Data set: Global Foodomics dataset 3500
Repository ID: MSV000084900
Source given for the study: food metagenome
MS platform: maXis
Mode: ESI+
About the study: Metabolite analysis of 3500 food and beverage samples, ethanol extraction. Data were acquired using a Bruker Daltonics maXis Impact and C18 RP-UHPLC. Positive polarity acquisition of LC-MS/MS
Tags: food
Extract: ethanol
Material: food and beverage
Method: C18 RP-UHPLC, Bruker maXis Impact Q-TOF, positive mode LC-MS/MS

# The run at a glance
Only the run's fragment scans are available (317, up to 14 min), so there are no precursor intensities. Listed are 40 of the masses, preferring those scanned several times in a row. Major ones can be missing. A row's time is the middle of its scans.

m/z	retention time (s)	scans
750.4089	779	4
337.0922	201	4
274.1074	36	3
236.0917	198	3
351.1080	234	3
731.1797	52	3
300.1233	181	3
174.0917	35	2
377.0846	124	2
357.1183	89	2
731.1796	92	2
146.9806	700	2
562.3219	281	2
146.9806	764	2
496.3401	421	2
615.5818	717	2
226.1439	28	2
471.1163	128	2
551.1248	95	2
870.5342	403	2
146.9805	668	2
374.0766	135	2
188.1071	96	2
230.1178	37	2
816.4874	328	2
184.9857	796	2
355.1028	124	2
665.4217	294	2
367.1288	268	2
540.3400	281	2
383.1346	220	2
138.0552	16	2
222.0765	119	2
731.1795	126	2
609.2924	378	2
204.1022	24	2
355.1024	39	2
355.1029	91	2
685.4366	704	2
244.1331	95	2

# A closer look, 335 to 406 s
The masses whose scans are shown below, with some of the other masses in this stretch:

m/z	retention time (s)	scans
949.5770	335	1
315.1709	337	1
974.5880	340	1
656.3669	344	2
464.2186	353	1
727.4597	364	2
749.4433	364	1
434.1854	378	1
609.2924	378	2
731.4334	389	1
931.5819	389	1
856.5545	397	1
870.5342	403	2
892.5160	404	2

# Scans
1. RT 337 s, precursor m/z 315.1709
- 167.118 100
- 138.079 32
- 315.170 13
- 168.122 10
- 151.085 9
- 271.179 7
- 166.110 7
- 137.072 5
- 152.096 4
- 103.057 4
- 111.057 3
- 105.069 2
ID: Best ion formula, uncertain: C18H23N2O3+.
Assigned peaks:
137.072 C7H9N2O+
138.079 C7H10N2O+•
167.118 C9H15N2O+
315.170 C18H23N2O3+ precursor

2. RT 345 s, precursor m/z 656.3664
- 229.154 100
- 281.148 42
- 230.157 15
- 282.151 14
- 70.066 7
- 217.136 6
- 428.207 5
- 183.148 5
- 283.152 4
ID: Best ion formula, uncertain: C34H50N5O8+.
Assigned peaks:
229.154 C11H21N2O3+
428.207 C24H30NO6+

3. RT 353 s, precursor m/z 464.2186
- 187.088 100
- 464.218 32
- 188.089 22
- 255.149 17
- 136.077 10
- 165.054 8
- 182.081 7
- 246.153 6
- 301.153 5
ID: Ion C26H30N3O5+, likely [M+H]+ of C26H29N3O5; structure open. Likely class: Carboxylic acids and derivatives.
Assigned peaks:
136.077 C8H10NO+
165.054 C9H9O3+
182.081 C9H12NO3+
187.088 C11H11N2O+
255.149 C16H19N2O+
464.218 C26H30N3O5+ precursor

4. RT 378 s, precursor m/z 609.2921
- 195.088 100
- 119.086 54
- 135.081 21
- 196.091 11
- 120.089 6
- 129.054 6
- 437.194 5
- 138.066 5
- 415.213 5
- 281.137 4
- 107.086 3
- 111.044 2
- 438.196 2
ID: By mass alone: 138.066 C6H8N3O+, 135.081 C9H11O+, 119.086 C9H11+. No formula scored well. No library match.

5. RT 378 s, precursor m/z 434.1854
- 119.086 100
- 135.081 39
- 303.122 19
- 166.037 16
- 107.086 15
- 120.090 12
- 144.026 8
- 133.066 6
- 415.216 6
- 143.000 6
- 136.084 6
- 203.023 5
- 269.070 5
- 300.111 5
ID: By mass alone: 135.081 C9H11O+, 119.086 C9H11+. No formula scored well. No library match.

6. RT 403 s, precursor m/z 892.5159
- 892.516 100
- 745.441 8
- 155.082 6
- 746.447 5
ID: Best ion formula, uncertain: C45H71N7NaO10+.
Assigned peaks:
155.082 C7H11N2O2+
892.516 C45H71N7NaO10+ precursor

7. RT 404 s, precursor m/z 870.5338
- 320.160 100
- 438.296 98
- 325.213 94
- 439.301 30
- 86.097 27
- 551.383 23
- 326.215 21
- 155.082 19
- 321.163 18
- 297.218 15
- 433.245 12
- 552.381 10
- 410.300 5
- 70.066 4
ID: Best ion formula, uncertain: C45H72N7O10+.
Assigned peaks:
70.066 C4H8N+
86.097 C5H12N+
155.082 C7H11N2O2+
297.218 C16H29N2O3+
320.160 C16H22N3O4+
438.296 C23H40N3O5+
552.381 C33H50N3O4+

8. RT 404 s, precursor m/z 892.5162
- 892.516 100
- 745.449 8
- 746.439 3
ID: Best ion formula, uncertain: C45H71N7NaO10+. This scan alone may not settle the call.

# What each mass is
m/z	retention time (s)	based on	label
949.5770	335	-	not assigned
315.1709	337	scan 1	tentatively C18H23N2O3+
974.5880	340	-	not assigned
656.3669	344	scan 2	tentatively C34H50N5O8+
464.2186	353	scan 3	probably C26H29N3O5 [M+H]+
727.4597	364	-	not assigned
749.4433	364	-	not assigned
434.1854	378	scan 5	not assigned
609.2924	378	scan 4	not assigned
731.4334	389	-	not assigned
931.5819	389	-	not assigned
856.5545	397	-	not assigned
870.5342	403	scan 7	tentatively C45H72N7O10+
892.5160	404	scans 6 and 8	tentatively C45H71N7NaO10+